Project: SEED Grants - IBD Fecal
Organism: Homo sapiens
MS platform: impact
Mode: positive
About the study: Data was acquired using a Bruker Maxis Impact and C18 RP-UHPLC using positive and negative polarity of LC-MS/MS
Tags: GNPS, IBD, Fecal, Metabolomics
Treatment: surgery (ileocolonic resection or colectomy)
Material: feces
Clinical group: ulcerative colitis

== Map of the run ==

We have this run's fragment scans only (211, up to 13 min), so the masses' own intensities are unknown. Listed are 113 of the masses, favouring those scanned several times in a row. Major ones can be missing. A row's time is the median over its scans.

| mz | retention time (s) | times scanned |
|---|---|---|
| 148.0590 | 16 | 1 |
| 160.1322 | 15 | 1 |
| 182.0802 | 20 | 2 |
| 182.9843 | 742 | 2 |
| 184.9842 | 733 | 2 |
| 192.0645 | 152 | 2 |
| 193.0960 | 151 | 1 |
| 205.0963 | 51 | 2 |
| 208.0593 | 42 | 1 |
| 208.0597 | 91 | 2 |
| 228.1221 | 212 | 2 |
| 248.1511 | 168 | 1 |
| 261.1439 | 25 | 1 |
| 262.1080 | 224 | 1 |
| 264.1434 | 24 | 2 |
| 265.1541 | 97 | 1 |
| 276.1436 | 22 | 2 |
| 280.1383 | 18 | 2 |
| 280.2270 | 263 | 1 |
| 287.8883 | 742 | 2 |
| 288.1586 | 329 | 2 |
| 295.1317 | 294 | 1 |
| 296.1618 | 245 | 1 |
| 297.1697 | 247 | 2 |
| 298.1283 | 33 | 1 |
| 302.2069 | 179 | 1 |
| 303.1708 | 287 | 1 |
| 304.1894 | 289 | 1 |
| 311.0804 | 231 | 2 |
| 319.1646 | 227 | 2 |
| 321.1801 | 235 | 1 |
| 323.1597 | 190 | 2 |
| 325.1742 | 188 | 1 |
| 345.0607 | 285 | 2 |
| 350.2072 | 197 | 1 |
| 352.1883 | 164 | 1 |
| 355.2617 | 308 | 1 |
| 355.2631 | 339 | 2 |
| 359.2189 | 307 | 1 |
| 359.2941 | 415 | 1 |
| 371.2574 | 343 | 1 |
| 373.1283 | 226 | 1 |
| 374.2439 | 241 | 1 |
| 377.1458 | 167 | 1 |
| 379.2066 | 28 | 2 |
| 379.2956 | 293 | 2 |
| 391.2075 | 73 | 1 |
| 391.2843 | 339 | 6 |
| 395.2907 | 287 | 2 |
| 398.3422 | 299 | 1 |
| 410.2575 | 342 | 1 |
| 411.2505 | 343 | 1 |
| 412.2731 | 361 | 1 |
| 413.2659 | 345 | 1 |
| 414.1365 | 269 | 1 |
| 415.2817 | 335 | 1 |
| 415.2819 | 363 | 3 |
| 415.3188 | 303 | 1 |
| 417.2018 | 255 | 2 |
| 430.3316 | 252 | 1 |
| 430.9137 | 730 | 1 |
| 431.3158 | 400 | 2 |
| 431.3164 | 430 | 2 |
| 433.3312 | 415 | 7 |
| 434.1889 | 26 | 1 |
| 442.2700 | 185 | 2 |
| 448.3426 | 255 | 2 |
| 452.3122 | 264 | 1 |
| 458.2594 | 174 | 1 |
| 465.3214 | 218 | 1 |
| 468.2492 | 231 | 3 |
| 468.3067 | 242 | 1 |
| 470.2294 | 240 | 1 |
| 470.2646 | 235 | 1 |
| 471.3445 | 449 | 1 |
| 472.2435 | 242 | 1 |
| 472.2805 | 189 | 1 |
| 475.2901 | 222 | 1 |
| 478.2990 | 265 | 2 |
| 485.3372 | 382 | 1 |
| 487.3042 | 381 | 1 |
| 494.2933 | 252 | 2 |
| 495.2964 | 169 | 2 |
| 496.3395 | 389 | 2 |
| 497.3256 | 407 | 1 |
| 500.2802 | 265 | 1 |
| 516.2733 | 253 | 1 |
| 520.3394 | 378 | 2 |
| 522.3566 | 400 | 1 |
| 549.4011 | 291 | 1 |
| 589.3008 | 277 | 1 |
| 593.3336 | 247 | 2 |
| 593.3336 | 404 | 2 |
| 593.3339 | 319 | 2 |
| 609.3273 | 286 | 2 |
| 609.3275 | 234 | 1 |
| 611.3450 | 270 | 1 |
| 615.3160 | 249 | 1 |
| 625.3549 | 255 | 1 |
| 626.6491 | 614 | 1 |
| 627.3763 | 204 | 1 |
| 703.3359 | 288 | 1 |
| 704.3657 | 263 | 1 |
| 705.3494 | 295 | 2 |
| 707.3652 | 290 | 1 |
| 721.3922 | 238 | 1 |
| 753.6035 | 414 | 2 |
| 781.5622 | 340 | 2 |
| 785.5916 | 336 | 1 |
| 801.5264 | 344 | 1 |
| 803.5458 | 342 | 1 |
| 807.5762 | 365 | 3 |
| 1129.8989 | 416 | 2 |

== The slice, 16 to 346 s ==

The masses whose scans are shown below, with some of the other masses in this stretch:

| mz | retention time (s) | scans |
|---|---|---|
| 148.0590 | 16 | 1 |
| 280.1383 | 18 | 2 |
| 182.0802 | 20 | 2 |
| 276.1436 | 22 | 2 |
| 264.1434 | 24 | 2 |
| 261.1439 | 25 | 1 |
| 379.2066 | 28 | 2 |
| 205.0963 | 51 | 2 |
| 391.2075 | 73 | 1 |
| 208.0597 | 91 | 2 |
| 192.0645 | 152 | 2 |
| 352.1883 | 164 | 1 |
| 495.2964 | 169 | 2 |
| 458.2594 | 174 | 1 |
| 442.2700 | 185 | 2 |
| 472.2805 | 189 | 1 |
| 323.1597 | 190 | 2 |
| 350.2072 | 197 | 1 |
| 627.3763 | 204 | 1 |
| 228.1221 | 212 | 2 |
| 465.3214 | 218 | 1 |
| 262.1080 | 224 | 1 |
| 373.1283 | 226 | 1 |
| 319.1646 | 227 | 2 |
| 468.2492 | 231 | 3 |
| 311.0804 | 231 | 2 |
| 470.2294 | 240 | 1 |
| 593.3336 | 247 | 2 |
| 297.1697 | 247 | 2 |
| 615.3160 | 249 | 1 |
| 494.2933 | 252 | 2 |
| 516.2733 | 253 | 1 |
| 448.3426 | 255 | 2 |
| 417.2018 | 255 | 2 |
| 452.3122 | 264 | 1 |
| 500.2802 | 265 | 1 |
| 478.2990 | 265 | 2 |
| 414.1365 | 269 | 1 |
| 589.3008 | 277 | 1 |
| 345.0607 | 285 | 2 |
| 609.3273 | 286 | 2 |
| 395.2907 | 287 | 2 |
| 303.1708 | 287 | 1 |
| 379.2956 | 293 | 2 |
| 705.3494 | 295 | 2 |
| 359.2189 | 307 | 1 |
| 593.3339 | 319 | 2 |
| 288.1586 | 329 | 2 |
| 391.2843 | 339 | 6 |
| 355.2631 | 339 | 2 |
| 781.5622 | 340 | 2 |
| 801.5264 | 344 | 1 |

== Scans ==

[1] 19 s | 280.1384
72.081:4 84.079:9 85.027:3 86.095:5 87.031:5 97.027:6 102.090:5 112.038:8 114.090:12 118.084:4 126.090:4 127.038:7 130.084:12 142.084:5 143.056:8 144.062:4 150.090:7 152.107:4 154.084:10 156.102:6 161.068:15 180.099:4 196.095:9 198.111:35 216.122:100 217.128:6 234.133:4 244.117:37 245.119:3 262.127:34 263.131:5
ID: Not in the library, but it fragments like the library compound (CC(C)(C)C(N)C(=O)OCC(=O)C(O)C(O)C(O)CO) offset by -14.0157 = -CH2. So [M+H]+ of C11H21NO7. The formula is firmer than the structure.
Assigned peaks: 72.081 = C4H10N+; 84.079 = C5H10N+; 85.027 = C4H5O2+; 97.027 = C5H5O2+; 102.090 = C5H12NO+; 114.090 = C6H12NO+; 130.084 = C6H12NO2+; 150.090 = C9H12NO+; 152.107 = C9H14NO+; 196.095 = C10H14NO3+; 198.111 = C10H16NO3+; 216.122 = C10H18NO4+; 244.117 = C11H18NO5+; 262.127 = C11H20NO6+

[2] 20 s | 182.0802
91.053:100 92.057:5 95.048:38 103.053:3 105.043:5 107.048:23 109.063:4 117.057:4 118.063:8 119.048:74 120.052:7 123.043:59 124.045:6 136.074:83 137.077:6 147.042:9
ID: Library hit: Tyrosine; C9H11NO3; [M+H]+; NC(Cc1ccc(O)cc1)C(=O)O. Belongs to Organic acids and derivatives > Carboxylic acids and derivatives.
Assigned peaks: 91.053 = C7H7+ benzyl/tropylium; 95.048 = C6H7O+ from *c1ccc(O)cc1; 103.053 = C8H7+; 107.048 = C7H7O+ hydroxybenzyl; 109.063 = C7H9O+ from *Cc1ccc(O)cc1; 118.063 = C8H8N+; 119.048 = C8H7O+; 123.043 = C7H7O2+; 136.074 = C8H10NO+ tyrosine immonium

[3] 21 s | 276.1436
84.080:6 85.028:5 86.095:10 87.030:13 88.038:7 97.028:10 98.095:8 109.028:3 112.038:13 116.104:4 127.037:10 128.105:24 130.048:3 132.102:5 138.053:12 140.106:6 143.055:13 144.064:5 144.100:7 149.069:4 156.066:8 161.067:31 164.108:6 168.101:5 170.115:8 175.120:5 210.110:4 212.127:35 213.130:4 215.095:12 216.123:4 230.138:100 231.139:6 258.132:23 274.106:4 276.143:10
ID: The ion is C12H22NO6+. Class: Carboxylic acids and derivatives.
Assigned peaks: 84.080 = C5H10N+; 85.028 = C4H5O2+; 86.095 = C5H12N+; 88.038 = C3H6NO2+; 97.028 = C5H5O2+; 98.095 = C6H12N+; 112.038 = C5H6NO2+; 127.037 = C6H7O3+; 128.105 = C7H14NO+; 132.102 = C6H14NO2+; 140.106 = C8H14NO+; 144.064 = C6H10NO3+; 144.100 = C7H14NO2+; 168.101 = C9H14NO2+; 212.127 = C11H18NO3+; 230.138 = C11H20NO4+; 258.132 = C12H20NO5+; 276.143 = C12H22NO6+ precursor

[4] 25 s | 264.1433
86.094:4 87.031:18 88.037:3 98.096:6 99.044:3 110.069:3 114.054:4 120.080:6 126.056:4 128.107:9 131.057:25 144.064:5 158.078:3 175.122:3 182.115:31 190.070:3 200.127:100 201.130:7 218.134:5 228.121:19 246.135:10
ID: C11H22NO6+; most likely C11H21NO6 as [M+H]+. No structure assigned. Class: Carboxylic acids and derivatives.
Structure candidates for C11H21NO6 [M+H]+, most likely first: CC(C)CC(NCC(=O)C(O)C(O)CO)C(=O)O (19%); CC(C)CC(NCC1(O)OCC(O)C1O)C(=O)O (in silico) (16%); not listed (65%)
Assigned peaks: 98.096 = C6H12N+; 120.080 = C8H10N+; 128.107 = C7H14NO+; 144.064 = C6H10NO3+; 182.115 = C10H16NO2+; 200.127 = C10H18NO3+; 228.121 = C11H18NO4+

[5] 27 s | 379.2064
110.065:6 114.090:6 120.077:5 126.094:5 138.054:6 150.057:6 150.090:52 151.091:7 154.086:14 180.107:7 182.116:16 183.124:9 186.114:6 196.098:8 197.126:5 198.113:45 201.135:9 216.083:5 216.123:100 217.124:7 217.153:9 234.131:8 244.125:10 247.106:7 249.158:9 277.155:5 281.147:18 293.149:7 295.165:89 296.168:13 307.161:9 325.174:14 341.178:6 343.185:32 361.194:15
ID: C16H31N2O8+; most likely C16H30N2O8 as [M+H]+. No structure assigned. Class: Carboxylic acids and derivatives.
Structure candidates for C16H30N2O8 [M+H]+, most likely first: CC(C)C(NC(=O)C(NCC(=O)C(O)C(O)C(O)CO)C(C)C)C(=O)O (in silico) (10%); CC(C)C(NC(=O)C(NCC1(O)OCC(O)C(O)C1O)C(C)C)C(=O)O (in silico) (4%); not listed (86%)
Assigned peaks: 114.090 = C6H12NO+; 138.054 = C7H8NO2+; 150.090 = C9H12NO+; 154.086 = C8H12NO2+; 182.116 = C10H16NO2+; 197.126 = C10H17N2O2+; 198.113 = C13H14N2+•; 216.123 = C10H18NO4+; 217.153 = C10H21N2O3+; 234.131 = C10H20NO5+; 247.106 = C13H15N2O3+; 249.158 = C14H21N2O2+; 281.147 = C14H21N2O4+; 293.149 = C15H21N2O4+; 307.161 = C16H23N2O4+; 325.174 = C16H25N2O5+; 343.185 = C16H27N2O6+; 361.194 = C16H29N2O7+

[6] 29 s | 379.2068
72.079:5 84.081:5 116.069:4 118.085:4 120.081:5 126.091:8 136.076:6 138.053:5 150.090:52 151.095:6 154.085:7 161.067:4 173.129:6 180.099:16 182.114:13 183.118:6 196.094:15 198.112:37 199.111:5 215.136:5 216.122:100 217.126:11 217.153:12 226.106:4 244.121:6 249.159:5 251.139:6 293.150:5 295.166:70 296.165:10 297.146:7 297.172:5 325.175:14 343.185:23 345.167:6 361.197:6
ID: Precursor loses C6H10O5 to 217.153. Low-mass fragments fit 154.085 C8H12NO2+, 150.090 C9H12NO+, 126.091 C7H12NO+, 84.081 C5H10N+.

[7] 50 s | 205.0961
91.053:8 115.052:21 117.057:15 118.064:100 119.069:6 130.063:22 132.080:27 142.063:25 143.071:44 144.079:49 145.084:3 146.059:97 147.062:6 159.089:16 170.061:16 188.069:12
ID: [M+H]+ of Tryptophan (C11H12N2O2); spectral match. NC(Cc1c[nH]c2ccccc12)C(=O)O. Belongs to Organoheterocyclic compounds / Indoles and derivatives.
Assigned peaks: 91.053 = C7H7+; 117.057 = C8H7N+•; 118.064 = C8H8N+ from *c1c[nH]c2ccccc12; 130.063 = C9H8N+ indolylmethyl (quinolinium); 132.080 = C9H10N+ from *Cc1c[nH]c2ccccc12; 142.063 = C10H8N+; 143.071 = C10H9N+•; 144.079 = C10H10N+; 146.059 = C9H8NO+; 188.069 = C11H10NO2+

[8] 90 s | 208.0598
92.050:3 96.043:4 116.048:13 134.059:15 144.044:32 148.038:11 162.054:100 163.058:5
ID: C10H10NO4+; most likely C10H9NO4 as [M+H]+. No structure assigned. Class: Indoles and derivatives.
Structure candidates for C10H9NO4 [M+H]+, most likely first: 2-(7-hydroxy-2-oxo-1,3-dihydroindol-3-yl)acetic acid, O=C(O)CC1C(=O)Nc2c(O)cccc21 (14%); 2-(6-hydroxy-2-oxo-1,3-dihydroindol-3-yl)acetic acid, O=C(O)CC1C(=O)Nc2cc(O)ccc21 (5%); 2-(5-hydroxy-2-oxo-1,3-dihydroindol-3-yl)acetic acid, O=C(O)CC1C(=O)Nc2ccc(O)cc21 (in silico) (3%); not listed (78%)
Assigned peaks: 116.048 = C8H6N+; 134.059 = C8H8NO+; 144.044 = C9H6NO+; 148.038 = C8H6NO2+; 162.054 = C9H8NO2+

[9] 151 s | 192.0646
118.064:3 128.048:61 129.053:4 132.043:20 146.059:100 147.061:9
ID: [M+H]+ of (2-oxo-2,3-dihydro-1H-indol-3-yl)acetic acid (C10H9NO3); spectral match. O=C(O)CC1C(O)=Nc2ccccc21. Compound class: Organoheterocyclic compounds > Indoles and derivatives.
Assigned peaks: 118.064 = C8H8N+; 128.048 = C9H6N+; 132.043 = C8H6NO+ from *C1C(O)=Nc2ccccc21; 146.059 = C9H8NO+

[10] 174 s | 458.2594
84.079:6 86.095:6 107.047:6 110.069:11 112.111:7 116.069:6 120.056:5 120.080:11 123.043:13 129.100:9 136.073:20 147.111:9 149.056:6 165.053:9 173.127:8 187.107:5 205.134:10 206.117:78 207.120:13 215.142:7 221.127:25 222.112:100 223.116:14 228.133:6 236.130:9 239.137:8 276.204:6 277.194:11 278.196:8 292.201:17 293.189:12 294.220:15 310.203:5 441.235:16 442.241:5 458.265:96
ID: Low-mass fragments fit 147.111 C6H15N2O2+, 123.043 C7H7O2+, 120.080 C8H10N+, 116.069 C5H10NO2+, 112.111 C7H14N+.

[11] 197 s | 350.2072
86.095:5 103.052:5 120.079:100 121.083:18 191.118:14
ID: Tentatively Ala-Phe-Ile, CCC(C)C(NC(=O)C(Cc1ccccc1)NC(=O)C(C)N)C(=O)O or a related isomer (C18H27N3O4, [M+H]+).
Assigned peaks: 86.095 = C5H12N+; 120.079 = C8H10N+

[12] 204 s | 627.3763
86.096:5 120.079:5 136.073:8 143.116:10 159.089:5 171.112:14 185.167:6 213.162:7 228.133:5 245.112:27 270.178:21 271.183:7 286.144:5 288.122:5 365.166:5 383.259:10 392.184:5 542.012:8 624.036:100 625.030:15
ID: Low-mass fragments fit 120.079 C8H10N+, 86.096 C5H12N+.

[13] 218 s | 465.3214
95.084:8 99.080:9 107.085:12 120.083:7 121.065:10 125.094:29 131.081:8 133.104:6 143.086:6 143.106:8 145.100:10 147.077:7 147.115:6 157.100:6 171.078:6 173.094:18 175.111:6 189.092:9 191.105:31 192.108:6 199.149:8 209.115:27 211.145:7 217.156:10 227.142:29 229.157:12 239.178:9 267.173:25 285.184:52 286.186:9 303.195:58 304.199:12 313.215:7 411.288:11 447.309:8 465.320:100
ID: C27H45O6+; most likely C27H44O6 as [M+H]+. No structure assigned. Class: Steroids and steroid derivatives.
Structure candidates for C27H44O6 [M+H]+, most likely first: CC(C)(O)CCC(O)C(C)(O)C1CCC2C3=CC(=O)C4CC(O)C(O)CC4(C)C3CCC21C (14%); Ecdysone, CC(C(O)CCC(C)(C)O)C1CCC2(O)C3=CC(=O)C4CC(O)C(O)CC4(C)C3CCC12C (5%); 2-Deoxy-20-hydroxyecdysone, CC(C)(O)CCC(O)C(C)(O)C1CCC2(O)C3=CC(=O)C4CC(O)CCC4(C)C3CCC12C (3%); not listed (78%)
Assigned peaks: 99.080 = C6H11O+; 107.085 = C8H11+; 121.065 = C8H9O+; 125.094 = C8H13O+; 143.106 = C8H15O2+; 145.100 = C11H13+; 147.115 = C11H15+; 157.100 = C12H13+; 171.078 = C12H11O+; 173.094 = C12H13O+; 175.111 = C12H15O+; 191.105 = C12H15O2+; 209.115 = C12H17O3+; 211.145 = C16H19+; 227.142 = C16H19O+; 229.157 = C16H21O+; 239.178 = C18H23+; 303.195 = C19H27O3+; 411.288 = C27H39O3+; 447.309 = C27H43O5+; 465.320 = C27H45O6+ precursor

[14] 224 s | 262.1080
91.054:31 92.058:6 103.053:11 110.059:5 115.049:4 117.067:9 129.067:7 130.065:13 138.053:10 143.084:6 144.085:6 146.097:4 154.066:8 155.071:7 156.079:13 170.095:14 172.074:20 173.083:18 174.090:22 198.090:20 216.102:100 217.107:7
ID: C14H16NO4+; most likely C14H15NO4 as [M+H]+. No structure assigned.
Assigned peaks: 91.054 = C7H7+; 103.053 = C8H7+; 110.059 = C6H8NO+; 130.065 = C9H8N+; 138.053 = C7H8NO2+; 143.084 = C11H11+; 156.079 = C11H10N+; 170.095 = C12H12N+; 172.074 = C11H10NO+; 173.083 = C11H11NO+•; 174.090 = C11H12NO+; 198.090 = C13H12NO+

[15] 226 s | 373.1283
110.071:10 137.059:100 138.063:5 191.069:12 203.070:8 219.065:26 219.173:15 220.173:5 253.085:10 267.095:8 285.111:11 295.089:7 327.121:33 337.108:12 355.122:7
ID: C20H21O7+; most likely C20H20O7 as [M+H]+. No structure assigned. A better scan would help confirm this.
Assigned peaks: 137.059 = C8H9O2+; 191.069 = C11H11O3+; 253.085 = C16H13O3+; 285.111 = C17H17O4+; 327.121 = C19H19O5+

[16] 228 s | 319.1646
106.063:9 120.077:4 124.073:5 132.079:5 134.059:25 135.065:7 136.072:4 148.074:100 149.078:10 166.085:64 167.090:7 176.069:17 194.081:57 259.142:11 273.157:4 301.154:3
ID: C17H23N2O4+; most likely C17H22N2O4 as [M+H]+. No structure assigned.
Assigned peaks: 106.063 = C7H8N+; 132.079 = C9H10N+; 134.059 = C8H8NO+; 148.074 = C9H10NO+; 166.085 = C9H12NO2+; 176.069 = C10H10NO2+; 259.142 = C15H19N2O2+

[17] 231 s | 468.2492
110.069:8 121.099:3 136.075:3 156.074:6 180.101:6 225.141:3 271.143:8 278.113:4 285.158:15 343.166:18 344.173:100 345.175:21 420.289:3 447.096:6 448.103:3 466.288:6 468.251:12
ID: The ion is C26H34N3O5+. Possibly formed in the source.
Assigned peaks: 180.101 = C10H14NO2+; 271.143 = C16H19N2O2+; 285.158 = C17H21N2O2+; 343.166 = C24H23O2+; 344.173 = C24H24O2+•; 468.251 = C26H34N3O5+ precursor

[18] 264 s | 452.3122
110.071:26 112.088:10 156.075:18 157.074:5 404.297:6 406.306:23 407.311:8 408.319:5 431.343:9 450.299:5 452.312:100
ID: Precursor loses CO2 to 408.319. Low-mass fragments fit 157.074 C10H9N2+, 156.075 C6H10N3O2+.

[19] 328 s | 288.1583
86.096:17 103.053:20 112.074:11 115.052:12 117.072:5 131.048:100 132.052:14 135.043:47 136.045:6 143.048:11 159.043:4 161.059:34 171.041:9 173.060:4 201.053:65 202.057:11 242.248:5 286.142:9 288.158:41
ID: C17H22NO3+; most likely C17H21NO3 as [M+H]+. No structure assigned. Class: Benzodioxoles.
Structure candidates for C17H21NO3 [M+H]+, most likely first: 5-(1,3-benzodioxol-5-yl)-1-piperidin-1-ylpent-4-en-1-one, O=C(CCC=Cc1ccc2c(c1)OCO2)N1CCCCC1 (in silico) (15%); not listed (85%)
Assigned peaks: 86.096 = C5H12N+; 103.053 = C8H7+; 112.074 = C6H10NO+; 131.048 = C9H7O+; 135.043 = C8H7O2+; 143.048 = C10H7O+; 159.043 = C10H7O2+; 161.059 = C10H9O2+; 201.053 = C12H9O3+; 288.158 = C17H22NO3+ precursor

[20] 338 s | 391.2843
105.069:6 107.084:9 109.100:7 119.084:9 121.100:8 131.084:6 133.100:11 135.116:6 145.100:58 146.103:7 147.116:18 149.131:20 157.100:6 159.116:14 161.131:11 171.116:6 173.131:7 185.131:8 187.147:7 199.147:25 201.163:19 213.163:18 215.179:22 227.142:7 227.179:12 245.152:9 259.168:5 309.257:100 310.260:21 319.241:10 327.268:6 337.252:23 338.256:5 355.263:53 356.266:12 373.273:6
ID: Level 2: 12-Ketolithocholic acid | C24H38O4 | [M+H]+ | CC(CCC(=O)O)C1CCC2C3CCC4CC(O)CCC4(C)C3CC(=O)C12C. (Steroids and steroid derivatives).
Assigned peaks: 105.069 = C8H9+; 107.084 = C8H11+; 109.100 = C8H13+; 119.084 = C9H11+; 121.100 = C9H13+; 131.084 = C10H11+; 133.100 = C10H13+; 135.116 = C10H15+; 145.100 = C11H13+; 147.116 = C11H15+; 149.131 = C11H17+; 157.100 = C12H13+; 159.116 = C12H15+; 161.131 = C12H17+; 171.116 = C13H15+; 173.131 = C13H17+; 185.131 = C14H17+; 187.147 = C14H19+; 199.147 = C15H19+; 201.163 = C15H21+; 213.163 = C16H21+; 215.179 = C16H23+; 227.179 = C17H23+; 245.152 = C16H21O2+; 259.168 = C17H23O2+

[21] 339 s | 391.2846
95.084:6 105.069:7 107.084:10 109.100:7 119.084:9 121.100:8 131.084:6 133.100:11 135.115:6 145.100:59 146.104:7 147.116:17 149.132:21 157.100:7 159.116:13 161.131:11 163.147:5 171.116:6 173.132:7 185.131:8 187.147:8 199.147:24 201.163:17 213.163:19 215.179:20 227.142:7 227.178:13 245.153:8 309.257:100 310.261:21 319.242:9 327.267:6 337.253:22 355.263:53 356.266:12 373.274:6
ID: 12-Ketolithocholic acid, C24H38O4, [M+H]+, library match (level 2). SMILES CC(CCC(=O)O)C1CCC2C3CCC4CC(O)CCC4(C)C3CC(=O)C12C. Belongs to Steroids and steroid derivatives.
Assigned peaks: 95.084 = C7H11+; 105.069 = C8H9+; 107.084 = C8H11+; 109.100 = C8H13+; 119.084 = C9H11+; 121.100 = C9H13+; 131.084 = C10H11+; 133.100 = C10H13+; 135.115 = C10H15+; 145.100 = C11H13+; 147.116 = C11H15+; 149.132 = C11H17+; 157.100 = C12H13+; 159.116 = C12H15+; 161.131 = C12H17+; 163.147 = C12H19+; 171.116 = C13H15+; 173.132 = C13H17+; 185.131 = C14H17+; 187.147 = C14H19+; 199.147 = C15H19+; 201.163 = C15H21+; 213.163 = C16H21+; 215.179 = C16H23+; 227.178 = C17H23+; 245.153 = C16H21O2+; 327.267 = C23H35O+

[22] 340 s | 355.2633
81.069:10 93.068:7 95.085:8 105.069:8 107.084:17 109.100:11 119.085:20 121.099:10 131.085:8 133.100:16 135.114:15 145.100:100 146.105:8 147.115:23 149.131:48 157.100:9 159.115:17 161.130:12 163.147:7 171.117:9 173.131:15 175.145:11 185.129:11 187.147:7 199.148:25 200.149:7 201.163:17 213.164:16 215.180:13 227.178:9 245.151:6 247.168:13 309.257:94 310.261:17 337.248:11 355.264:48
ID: Elutes with scan 20, and the two masses fit one molecule, C24H38O4, as [M+H]+ there and [M+H-2H2O]+ here. That would make the ion C24H35O2+.
Assigned peaks: 81.069 = C6H9+; 95.085 = C7H11+; 105.069 = C8H9+; 107.084 = C8H11+; 109.100 = C8H13+; 119.085 = C9H11+; 121.099 = C9H13+; 131.085 = C10H11+; 133.100 = C10H13+; 145.100 = C11H13+; 147.115 = C11H15+; 149.131 = C11H17+; 157.100 = C12H13+; 159.115 = C12H15+; 163.147 = C12H19+; 173.131 = C13H17+; 187.147 = C14H19+; 199.148 = C15H19+; 201.163 = C15H21+; 227.178 = C17H23+; 245.151 = C16H21O2+; 247.168 = C16H23O2+; 337.248 = C24H33O+; 355.264 = C24H35O2+ precursor

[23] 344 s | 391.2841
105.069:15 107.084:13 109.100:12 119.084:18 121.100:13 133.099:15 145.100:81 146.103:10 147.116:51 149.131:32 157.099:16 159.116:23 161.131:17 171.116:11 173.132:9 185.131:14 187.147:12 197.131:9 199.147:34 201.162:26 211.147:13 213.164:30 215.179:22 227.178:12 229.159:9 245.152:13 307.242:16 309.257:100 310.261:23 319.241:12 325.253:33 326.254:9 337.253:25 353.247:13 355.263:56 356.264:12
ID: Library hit: 12-Ketolithocholic acid; C24H38O4; [M+H]+; CC(CCC(=O)O)C1CCC2C3CCC4CC(O)CCC4(C)C3CC(=O)C12C. Class: Lipids and lipid-like molecules > Steroids and steroid derivatives.
Assigned peaks: 105.069 = C8H9+; 107.084 = C8H11+; 109.100 = C8H13+; 119.084 = C9H11+; 121.100 = C9H13+; 145.100 = C11H13+; 147.116 = C11H15+; 149.131 = C11H17+; 157.099 = C12H13+; 159.116 = C12H15+; 161.131 = C12H17+; 171.116 = C13H15+; 173.132 = C13H17+; 185.131 = C14H17+; 187.147 = C14H19+; 199.147 = C15H19+; 201.162 = C15H21+; 215.179 = C16H23+; 227.178 = C17H23+; 245.152 = C16H21O2+; 319.241 = C24H31+

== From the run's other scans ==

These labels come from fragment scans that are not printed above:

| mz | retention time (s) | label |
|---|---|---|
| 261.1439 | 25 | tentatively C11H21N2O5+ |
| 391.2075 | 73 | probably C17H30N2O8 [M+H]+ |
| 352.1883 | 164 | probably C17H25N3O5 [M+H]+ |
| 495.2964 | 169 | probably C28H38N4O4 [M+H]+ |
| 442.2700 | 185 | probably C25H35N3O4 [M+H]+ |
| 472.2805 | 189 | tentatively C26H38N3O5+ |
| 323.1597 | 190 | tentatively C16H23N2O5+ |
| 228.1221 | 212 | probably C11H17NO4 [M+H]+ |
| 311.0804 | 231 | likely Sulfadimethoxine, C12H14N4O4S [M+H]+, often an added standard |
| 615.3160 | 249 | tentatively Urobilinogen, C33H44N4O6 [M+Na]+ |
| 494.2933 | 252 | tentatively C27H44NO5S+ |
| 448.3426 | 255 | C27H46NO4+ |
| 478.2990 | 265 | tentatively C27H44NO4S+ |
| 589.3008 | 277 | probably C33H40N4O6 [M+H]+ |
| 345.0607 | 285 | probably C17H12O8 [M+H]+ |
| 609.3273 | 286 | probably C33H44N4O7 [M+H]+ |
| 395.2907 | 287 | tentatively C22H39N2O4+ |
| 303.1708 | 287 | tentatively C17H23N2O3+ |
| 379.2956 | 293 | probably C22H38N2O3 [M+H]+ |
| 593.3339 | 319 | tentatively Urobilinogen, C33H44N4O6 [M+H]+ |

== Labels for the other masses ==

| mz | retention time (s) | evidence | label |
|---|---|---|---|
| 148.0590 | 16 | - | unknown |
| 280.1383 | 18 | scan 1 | probably C11H21NO7 [M+H]+ |
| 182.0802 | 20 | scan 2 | putatively Tyrosine, C9H11NO3 [M+H]+ |
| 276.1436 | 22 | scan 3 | C12H22NO6+ |
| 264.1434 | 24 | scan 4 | probably C11H21NO6 [M+H]+ |
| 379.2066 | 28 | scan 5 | probably C16H30N2O8 [M+H]+ |
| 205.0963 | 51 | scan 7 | putatively Tryptophan, C11H12N2O2 [M+H]+ |
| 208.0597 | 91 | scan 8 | probably C10H9NO4 [M+H]+ |
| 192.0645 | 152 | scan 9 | putatively (2-oxo-2,3-dihydro-1H-indol-3-yl)acetic acid, C10H9NO3 [M+H]+ |
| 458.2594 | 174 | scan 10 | unknown |
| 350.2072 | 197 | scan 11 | tentatively Ala-Phe-Ile or an isomer, C18H27N3O4 [M+H]+ |
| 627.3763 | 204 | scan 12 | unknown |
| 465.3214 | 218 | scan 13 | probably C27H44O6 [M+H]+ |
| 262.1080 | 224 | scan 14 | probably C14H15NO4 [M+H]+ |
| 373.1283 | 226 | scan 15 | probably C20H20O7 [M+H]+ |
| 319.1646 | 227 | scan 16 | probably C17H22N2O4 [M+H]+ |
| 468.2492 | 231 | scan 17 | probably C26H34N3O5+ |
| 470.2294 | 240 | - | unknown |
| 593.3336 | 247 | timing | probably [M+H]+ of the molecule that gives 615.3160 (tentatively Urobilinogen) |
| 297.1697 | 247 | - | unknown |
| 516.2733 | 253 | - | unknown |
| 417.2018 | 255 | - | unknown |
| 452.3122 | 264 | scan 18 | unknown |
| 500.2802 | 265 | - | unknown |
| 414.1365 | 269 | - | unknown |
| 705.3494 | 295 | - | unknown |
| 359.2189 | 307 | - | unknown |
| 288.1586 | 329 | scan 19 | probably C17H21NO3 [M+H]+ |
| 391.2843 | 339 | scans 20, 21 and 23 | putatively 12-Ketolithocholic acid, C24H38O4 [M+H]+ |
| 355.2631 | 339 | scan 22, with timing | probably [M+H-2H2O]+ of the molecule that gives 391.2843 (putatively 12-Ketolithocholic acid) |
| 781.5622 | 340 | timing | probably [2M+H]+ of the molecule that gives 391.2843 (putatively 12-Ketolithocholic acid) |
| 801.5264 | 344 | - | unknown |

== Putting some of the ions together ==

- At 249 s, 2 masses probably come from one molecule, tentatively Urobilinogen (C33H44N4O6): 615.3160 [M+Na]+ and 593.3336 [M+H]+.
- At 339 s, 3 masses probably come from one molecule, putatively 12-Ketolithocholic acid (C24H38O4): 391.2843 [M+H]+, 355.2631 [M+H-2H2O]+ and 781.5622 [2M+H]+.